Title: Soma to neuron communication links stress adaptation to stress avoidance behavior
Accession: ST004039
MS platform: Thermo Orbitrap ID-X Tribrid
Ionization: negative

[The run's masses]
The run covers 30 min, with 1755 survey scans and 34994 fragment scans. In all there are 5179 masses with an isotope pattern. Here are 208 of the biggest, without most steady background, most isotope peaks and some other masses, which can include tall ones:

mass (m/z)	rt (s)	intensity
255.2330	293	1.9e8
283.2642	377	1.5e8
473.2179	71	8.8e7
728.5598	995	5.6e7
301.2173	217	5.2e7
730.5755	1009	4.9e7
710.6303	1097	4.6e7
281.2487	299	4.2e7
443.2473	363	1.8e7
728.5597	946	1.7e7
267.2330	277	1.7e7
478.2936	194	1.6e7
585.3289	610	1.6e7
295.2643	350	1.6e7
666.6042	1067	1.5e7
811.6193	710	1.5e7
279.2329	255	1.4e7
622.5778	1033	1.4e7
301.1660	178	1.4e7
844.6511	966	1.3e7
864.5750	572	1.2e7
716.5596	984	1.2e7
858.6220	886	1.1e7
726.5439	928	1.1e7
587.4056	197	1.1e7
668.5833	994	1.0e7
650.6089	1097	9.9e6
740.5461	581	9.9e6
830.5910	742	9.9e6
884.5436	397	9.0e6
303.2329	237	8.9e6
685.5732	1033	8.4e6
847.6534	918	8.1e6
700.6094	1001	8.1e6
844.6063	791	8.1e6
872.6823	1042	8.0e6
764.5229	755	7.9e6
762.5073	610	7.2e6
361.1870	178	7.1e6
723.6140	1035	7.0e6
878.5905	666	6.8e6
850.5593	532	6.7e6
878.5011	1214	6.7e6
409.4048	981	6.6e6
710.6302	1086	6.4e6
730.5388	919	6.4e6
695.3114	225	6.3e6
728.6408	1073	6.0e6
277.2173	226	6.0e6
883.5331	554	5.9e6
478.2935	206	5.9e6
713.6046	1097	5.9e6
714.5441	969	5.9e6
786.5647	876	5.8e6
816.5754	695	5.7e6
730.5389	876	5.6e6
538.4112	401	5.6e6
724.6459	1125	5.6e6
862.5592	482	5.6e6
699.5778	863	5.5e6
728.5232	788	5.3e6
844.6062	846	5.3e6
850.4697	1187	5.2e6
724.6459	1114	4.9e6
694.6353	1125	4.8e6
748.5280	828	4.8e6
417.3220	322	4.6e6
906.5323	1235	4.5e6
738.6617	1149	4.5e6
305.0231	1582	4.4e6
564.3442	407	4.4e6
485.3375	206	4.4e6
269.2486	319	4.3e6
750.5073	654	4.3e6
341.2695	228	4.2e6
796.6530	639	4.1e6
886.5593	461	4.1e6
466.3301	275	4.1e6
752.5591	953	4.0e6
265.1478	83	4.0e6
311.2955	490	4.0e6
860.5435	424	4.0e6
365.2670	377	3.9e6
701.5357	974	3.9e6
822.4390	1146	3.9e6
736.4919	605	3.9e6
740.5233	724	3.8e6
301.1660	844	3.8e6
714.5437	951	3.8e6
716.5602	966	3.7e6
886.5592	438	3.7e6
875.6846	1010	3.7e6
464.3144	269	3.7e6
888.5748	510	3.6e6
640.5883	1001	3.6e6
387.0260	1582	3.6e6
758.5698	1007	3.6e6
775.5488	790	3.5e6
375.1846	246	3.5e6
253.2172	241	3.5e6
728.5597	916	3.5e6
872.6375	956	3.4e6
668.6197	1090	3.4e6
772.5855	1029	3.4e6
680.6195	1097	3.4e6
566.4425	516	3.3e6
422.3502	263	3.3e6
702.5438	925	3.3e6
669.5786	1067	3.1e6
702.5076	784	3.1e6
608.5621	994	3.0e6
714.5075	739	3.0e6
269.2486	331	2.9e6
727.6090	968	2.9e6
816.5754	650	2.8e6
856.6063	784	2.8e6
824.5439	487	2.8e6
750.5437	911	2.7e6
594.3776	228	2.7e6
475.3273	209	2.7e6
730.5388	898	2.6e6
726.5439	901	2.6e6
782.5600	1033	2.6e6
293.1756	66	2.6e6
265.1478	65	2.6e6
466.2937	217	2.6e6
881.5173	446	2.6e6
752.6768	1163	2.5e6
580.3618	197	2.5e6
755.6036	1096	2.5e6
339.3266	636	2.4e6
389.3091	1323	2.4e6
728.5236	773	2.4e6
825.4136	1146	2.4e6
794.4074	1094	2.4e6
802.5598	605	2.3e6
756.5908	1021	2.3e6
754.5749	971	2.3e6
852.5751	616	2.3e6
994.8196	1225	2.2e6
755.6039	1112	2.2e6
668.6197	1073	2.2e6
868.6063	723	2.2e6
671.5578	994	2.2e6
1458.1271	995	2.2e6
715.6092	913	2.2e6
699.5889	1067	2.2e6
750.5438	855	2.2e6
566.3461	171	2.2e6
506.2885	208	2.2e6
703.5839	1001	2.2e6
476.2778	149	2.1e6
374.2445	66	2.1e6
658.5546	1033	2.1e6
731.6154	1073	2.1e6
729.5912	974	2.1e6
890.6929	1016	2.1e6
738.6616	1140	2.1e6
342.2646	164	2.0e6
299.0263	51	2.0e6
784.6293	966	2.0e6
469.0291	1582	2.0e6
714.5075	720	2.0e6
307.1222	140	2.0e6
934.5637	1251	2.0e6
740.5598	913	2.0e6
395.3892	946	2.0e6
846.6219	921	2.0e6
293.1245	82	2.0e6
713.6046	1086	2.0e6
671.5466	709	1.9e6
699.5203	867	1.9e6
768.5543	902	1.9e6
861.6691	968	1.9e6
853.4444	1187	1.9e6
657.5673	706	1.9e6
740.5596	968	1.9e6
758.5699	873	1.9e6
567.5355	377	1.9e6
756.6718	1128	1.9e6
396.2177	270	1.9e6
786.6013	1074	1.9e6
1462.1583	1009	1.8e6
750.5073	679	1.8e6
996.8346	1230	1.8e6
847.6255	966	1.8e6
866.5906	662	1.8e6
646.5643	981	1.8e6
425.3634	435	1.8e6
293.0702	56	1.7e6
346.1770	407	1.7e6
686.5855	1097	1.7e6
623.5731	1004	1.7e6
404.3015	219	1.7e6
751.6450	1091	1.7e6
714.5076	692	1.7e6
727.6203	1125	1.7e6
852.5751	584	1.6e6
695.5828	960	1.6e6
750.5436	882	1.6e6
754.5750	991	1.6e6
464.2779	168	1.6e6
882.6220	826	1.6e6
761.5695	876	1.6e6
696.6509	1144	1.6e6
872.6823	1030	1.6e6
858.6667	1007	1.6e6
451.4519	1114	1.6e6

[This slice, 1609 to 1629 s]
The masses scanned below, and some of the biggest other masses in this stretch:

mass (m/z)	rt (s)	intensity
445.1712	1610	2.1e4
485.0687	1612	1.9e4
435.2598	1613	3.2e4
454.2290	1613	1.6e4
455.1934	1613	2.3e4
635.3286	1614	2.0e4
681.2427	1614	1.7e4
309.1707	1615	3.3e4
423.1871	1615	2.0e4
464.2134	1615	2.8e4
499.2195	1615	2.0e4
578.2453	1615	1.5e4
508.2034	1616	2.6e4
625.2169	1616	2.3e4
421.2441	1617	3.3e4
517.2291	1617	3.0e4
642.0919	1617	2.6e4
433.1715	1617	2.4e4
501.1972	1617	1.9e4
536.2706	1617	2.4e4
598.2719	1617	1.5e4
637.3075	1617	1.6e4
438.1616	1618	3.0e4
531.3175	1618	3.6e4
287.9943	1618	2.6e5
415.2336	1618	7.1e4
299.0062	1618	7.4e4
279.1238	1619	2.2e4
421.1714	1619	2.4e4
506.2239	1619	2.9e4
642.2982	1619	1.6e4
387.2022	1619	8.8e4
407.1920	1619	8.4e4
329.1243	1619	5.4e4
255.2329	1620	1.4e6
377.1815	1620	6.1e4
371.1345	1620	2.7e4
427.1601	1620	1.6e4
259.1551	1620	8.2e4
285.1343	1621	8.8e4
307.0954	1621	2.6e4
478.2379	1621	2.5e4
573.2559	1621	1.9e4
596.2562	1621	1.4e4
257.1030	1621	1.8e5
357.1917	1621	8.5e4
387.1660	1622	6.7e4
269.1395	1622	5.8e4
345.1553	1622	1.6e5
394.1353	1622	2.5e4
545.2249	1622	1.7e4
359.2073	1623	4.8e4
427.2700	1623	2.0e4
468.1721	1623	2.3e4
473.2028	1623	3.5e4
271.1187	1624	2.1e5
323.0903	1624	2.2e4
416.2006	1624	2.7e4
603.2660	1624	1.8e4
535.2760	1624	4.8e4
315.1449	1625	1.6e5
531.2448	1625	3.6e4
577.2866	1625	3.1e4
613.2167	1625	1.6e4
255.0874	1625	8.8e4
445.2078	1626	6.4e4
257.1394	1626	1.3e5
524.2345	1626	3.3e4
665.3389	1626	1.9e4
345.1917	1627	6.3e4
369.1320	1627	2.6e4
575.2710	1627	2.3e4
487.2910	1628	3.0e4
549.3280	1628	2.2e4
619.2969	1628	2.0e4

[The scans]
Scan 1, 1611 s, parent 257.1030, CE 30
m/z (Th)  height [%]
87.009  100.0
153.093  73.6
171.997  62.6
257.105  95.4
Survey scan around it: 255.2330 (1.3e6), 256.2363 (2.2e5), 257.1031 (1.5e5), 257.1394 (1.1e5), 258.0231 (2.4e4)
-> Composition C12H17O6-; not identified further.
Peak assignments: 87.009: C3H3O3-; 153.093: C9H13O2-; 257.105: precursor

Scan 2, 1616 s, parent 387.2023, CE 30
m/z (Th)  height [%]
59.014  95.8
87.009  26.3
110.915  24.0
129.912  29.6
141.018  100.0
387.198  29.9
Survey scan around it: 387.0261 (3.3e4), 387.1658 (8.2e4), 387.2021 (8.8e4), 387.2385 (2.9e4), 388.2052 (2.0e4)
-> Tentative composition C19H31O8-. A better scan would help confirm this. Some main peaks are unassigned, so the spectrum may be mixed. The spectrum may be mixed.

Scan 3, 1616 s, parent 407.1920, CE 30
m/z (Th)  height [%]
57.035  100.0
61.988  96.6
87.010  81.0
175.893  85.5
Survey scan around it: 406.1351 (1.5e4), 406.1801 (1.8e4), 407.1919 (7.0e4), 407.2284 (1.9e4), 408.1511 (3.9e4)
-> Composition C18H31O10-; not identified further. Some main peaks are unassigned, so the spectrum may be mixed.

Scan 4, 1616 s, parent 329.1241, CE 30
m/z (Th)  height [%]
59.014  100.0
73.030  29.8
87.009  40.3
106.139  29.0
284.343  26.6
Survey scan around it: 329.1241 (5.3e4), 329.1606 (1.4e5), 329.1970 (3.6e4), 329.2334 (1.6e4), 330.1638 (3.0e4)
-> Tentative composition C15H21O8-. The spectrum may be mixed.
Peak assignments: 59.014: C2H3O2-; 73.030: C3H5O2-; 87.009: C3H3O3-

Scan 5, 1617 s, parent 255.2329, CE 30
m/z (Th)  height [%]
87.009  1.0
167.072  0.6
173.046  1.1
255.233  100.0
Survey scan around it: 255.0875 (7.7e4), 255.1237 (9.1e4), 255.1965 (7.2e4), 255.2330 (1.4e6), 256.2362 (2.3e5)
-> Composition C16H31O2-; not identified further. A better scan would help confirm this.

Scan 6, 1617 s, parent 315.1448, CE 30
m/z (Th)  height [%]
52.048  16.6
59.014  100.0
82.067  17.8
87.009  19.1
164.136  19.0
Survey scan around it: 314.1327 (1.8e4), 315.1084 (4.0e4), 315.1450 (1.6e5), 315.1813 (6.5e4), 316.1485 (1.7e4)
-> Tentative composition C15H23O7-. A better scan would help confirm this.
Peak assignments: 59.014: C2H3O2-; 87.009: C3H3O3-

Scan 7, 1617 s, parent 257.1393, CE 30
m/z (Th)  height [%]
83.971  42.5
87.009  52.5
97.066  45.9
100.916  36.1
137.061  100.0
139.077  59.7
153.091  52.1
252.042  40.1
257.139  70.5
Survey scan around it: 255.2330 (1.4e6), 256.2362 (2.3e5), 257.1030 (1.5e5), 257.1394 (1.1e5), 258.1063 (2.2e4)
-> Tentative composition C13H21O5-. The spectrum may be mixed.
Peak assignments: 87.009: C3H3O3-; 97.066: C6H9O-; 137.061: C8H9O2-; 139.077: C8H11O2-; 153.091: C9H13O2-; 257.139: precursor
Candidates for C13H22O5 [M-H]-, with the chance of each: diethyl 2-(2-methylpropyl)-3-oxopentanedioate, CCOC(=O)CC(=O)C(CC(C)C)C(=O)OCC 8%; CC1=CC(=O)CC(C)(C)C1(O)C(O)C(O)C(C)O 4%; 7-methyl-4-oxo-6-propan-2-yloxycarbonyloctanoic acid, CC(C)OC(=O)C(CC(=O)CCC(=O)O)C(C)C 3%; none of these 85%

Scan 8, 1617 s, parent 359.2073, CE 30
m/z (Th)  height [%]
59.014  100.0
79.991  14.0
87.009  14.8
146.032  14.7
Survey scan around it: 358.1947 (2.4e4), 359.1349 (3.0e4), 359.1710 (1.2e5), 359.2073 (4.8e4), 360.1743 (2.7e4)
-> Tentative composition C18H31O7-. The spectrum may be mixed.
Peak assignments: 59.014: C2H3O2-; 79.991: C4O2-•; 87.009: C3H3O3-

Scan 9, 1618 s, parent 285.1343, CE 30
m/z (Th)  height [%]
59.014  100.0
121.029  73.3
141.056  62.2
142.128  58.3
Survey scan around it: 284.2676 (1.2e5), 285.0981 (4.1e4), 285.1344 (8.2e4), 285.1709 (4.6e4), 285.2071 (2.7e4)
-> Composition C14H21O6-; not identified further.
Peak assignments: 59.014: C2H3O2-; 121.029: C7H5O2-; 141.056: C7H9O3-

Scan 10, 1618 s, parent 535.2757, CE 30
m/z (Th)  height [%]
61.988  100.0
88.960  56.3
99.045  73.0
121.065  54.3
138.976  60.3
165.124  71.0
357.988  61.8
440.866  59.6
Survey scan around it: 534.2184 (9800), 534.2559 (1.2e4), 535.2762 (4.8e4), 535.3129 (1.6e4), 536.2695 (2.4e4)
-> Tentative composition C25H43O12-. Another ion of the same compound would help confirm this. Some main peaks are unassigned, so the spectrum may be mixed.

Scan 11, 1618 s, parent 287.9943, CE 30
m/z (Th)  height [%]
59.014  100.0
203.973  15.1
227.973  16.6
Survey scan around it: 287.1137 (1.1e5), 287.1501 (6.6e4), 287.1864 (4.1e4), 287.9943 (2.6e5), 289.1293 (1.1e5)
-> Mass differences fit C2H4O2 to 227.973. Ranked ion formulas (unconfirmed): C6H11NO8PS-, score 0.63. Top candidate: [M-H]- of C6H12NO8PS. If C6H11NO8PS-: fragment formulas: 227.973 C4H7NO6PS-, 203.973 C2H7NO6PS-, 59.014 C2H3O2-. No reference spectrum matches.

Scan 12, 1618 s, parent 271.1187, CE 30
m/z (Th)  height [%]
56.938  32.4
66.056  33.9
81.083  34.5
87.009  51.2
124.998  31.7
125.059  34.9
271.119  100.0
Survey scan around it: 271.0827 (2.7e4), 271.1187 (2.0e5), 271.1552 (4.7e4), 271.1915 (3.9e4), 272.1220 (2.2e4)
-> Composition C13H19O6-; not identified further. A better scan would help confirm this.

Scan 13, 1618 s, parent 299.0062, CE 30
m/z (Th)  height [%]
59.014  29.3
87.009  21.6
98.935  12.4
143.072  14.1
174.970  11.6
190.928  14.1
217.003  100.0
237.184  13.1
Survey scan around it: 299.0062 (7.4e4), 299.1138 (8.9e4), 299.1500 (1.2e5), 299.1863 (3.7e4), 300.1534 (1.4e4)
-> Ranked ion formulas (unconfirmed): C9H4FN4O7-, score 0.12. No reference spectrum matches. The spectrum may be mixed.

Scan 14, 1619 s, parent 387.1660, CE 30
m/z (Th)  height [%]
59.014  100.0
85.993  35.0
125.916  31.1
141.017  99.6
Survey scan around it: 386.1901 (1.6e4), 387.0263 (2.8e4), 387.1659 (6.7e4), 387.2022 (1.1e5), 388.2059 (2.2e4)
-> Composition C18H27O9-; not identified further. A better scan would help confirm this. Some main peaks are unassigned, so the spectrum may be mixed. The spectrum may be mixed.

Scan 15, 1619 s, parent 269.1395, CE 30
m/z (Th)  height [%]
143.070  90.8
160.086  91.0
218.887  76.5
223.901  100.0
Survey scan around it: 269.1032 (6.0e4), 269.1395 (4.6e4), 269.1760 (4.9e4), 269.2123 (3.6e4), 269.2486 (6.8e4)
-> Composition C14H21O5-; not identified further. A better scan would help confirm this. The spectrum may be mixed.

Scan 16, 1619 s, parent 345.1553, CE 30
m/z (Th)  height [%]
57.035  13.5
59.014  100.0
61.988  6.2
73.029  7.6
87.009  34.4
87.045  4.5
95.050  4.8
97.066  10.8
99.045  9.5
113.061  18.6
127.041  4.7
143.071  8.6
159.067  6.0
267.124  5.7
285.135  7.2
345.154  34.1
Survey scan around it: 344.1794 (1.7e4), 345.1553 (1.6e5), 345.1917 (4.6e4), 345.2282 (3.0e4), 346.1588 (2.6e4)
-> Composition C16H25O8-; not identified further.
Peak assignments: 57.035: C3H5O-; 59.014: C2H3O2-; 73.029: C3H5O2-; 87.009: C3H3O3-; 87.045: C4H7O2-; 95.050: C6H7O-; 97.066: C6H9O-; 99.045: C5H7O2-; 113.061: C6H9O2-; 127.041: C6H7O3-; 143.071: C7H11O3-; 159.067: C7H11O4-; 267.124: C14H19O5- loss of C2H6O3; 285.135: C14H21O6- loss of C2H4O2; 345.154: precursor

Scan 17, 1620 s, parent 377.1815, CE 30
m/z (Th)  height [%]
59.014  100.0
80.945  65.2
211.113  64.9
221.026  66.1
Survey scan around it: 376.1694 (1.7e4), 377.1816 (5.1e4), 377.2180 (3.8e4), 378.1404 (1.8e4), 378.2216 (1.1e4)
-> Composition C17H29O9-; not identified further.
Peak assignments: 59.014: C2H3O2-; 211.113: C15H15O-

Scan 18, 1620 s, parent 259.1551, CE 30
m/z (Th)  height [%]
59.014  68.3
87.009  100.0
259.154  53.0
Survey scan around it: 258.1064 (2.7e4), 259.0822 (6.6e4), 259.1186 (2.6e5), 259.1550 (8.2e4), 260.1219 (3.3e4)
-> Composition C13H23O5-; not identified further.
Peak assignments: 59.014: C2H3O2-; 87.009: C3H3O3-; 259.154: precursor

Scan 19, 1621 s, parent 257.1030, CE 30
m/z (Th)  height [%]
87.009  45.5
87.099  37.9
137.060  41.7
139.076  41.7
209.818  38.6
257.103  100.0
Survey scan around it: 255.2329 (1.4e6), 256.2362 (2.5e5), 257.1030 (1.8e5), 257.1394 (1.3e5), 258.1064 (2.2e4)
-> Composition C12H17O6-; not identified further.
Peak assignments: 87.009: C3H3O3-; 137.060: C8H9O2-; 139.076: C8H11O2-; 257.103: precursor

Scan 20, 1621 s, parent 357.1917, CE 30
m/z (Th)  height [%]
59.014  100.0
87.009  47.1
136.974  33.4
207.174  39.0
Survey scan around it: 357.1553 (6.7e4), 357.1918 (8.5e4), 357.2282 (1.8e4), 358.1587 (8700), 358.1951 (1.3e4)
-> Composition C18H29O7-; not identified further.
Peak assignments: 59.014: C2H3O2-; 87.009: C3H3O3-

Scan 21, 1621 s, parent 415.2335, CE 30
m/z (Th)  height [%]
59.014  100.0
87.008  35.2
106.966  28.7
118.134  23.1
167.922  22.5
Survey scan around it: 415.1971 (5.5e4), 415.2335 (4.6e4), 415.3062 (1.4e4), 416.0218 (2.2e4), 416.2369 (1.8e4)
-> Composition C21H35O8-; not identified further.
Peak assignments: 59.014: C2H3O2-; 87.008: C3H3O3-

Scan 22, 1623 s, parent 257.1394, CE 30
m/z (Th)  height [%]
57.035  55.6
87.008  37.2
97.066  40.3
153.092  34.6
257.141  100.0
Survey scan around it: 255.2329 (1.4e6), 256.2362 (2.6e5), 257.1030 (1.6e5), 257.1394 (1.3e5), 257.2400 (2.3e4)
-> Composition C13H21O5-; not identified further.
Peak assignments: 57.035: C3H5O-; 87.008: C3H3O3-; 97.066: C6H9O-; 153.092: C9H13O2-; 257.141: precursor

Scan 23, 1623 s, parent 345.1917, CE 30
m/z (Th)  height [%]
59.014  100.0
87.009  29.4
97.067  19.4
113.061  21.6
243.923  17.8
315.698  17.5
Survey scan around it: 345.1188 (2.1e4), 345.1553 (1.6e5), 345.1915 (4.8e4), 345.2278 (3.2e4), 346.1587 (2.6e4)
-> Composition C17H29O7-; not identified further.
Peak assignments: 59.014: C2H3O2-; 87.009: C3H3O3-; 97.067: C6H9O-; 113.061: C6H9O2-

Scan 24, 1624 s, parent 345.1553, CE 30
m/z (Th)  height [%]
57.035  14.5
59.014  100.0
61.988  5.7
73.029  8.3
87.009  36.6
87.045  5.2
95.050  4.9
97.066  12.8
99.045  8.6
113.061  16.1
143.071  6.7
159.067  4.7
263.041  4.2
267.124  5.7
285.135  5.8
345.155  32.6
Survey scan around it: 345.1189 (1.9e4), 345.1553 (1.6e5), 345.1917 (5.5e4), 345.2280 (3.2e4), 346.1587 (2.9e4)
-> Composition C16H25O8-; not identified further.
Peak assignments: 57.035: C3H5O-; 59.014: C2H3O2-; 73.029: C3H5O2-; 87.009: C3H3O3-; 87.045: C4H7O2-; 95.050: C6H7O-; 97.066: C6H9O-; 99.045: C5H7O2-; 113.061: C6H9O2-; 143.071: C7H11O3-; 159.067: C7H11O4-; 267.124: C14H19O5- loss of C2H6O3; 285.135: C14H21O6- loss of C2H4O2; 345.155: precursor

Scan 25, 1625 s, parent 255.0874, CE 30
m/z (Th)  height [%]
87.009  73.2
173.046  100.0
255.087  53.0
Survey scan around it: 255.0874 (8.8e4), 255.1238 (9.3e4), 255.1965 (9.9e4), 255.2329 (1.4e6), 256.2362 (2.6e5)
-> Composition C12H15O6-; not identified further.
Peak assignments: 87.009: C3H3O3-; 173.046: C7H9O5- loss of C5H6O; 255.087: precursor

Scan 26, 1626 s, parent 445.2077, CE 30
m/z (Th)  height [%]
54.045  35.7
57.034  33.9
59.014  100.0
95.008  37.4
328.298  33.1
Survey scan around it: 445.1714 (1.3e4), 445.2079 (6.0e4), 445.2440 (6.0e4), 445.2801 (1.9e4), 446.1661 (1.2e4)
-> Composition C21H33O10-; not identified further.
Peak assignments: 57.034: C3H5O-; 59.014: C2H3O2-

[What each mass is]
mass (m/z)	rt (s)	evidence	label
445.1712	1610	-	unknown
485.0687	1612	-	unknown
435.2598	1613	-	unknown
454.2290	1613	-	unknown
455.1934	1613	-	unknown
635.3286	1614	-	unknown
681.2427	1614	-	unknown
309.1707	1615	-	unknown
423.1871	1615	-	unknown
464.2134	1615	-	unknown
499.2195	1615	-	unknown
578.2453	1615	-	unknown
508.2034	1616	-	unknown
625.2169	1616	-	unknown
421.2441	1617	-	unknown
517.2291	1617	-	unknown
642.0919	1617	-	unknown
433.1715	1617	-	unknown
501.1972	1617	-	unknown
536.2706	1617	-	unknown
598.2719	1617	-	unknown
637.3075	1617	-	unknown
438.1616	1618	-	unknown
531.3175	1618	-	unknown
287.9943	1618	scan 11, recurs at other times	unknown (perhaps background, or a peak's tail)
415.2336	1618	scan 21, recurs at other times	C21H35O8- (perhaps background, or a peak's tail)
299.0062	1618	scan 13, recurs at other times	unknown (perhaps background, or a peak's tail)
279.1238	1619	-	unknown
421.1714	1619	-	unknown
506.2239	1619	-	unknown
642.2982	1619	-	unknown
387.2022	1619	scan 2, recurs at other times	tentatively C19H31O8- (the spectrum may be mixed) (perhaps background, or a peak's tail)
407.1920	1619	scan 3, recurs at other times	probably C18H31O10- (the spectrum may be mixed) (perhaps background, or a peak's tail)
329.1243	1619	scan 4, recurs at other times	tentatively C15H21O8- (the spectrum may be mixed) (perhaps background, or a peak's tail)
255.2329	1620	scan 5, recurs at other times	probably C16H31O2- (perhaps background, or a peak's tail)
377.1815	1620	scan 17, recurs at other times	C17H29O9- (perhaps background, or a peak's tail)
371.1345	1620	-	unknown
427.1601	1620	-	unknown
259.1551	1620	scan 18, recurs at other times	C13H23O5- (perhaps background, or a peak's tail)
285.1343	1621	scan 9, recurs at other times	C14H21O6- (perhaps background, or a peak's tail)
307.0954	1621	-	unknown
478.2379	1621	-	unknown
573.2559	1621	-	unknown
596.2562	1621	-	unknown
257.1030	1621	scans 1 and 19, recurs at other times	C12H17O6- (perhaps background, or a peak's tail)
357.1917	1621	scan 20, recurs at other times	C18H29O7- (perhaps background, or a peak's tail)
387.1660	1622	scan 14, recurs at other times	probably C18H27O9- (the spectrum may be mixed) (perhaps background, or a peak's tail)
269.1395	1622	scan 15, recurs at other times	probably C14H21O5- (the spectrum may be mixed) (perhaps background, or a peak's tail)
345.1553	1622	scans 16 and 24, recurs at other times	C16H25O8- (perhaps background, or a peak's tail)
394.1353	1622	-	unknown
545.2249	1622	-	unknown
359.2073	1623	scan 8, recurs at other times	tentatively C18H31O7- (the spectrum may be mixed) (perhaps background, or a peak's tail)
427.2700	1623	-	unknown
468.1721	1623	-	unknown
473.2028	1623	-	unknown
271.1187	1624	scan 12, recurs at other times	probably C13H19O6- (perhaps background, or a peak's tail)
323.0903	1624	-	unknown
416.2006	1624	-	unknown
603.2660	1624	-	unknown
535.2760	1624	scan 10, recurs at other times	tentatively C25H43O12- (the spectrum may be mixed) (perhaps background, or a peak's tail)
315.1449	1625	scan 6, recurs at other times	tentatively C15H23O7- (perhaps background, or a peak's tail)
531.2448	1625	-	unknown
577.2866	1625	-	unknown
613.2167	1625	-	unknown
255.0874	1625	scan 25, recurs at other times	C12H15O6- (perhaps background, or a peak's tail)
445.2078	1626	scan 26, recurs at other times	C21H33O10- (perhaps background, or a peak's tail)
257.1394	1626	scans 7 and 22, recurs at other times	tentatively C13H21O5- (the spectrum may be mixed) (perhaps background, or a peak's tail)
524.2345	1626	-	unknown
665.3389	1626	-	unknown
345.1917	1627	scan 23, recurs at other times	C17H29O7- (perhaps background, or a peak's tail)
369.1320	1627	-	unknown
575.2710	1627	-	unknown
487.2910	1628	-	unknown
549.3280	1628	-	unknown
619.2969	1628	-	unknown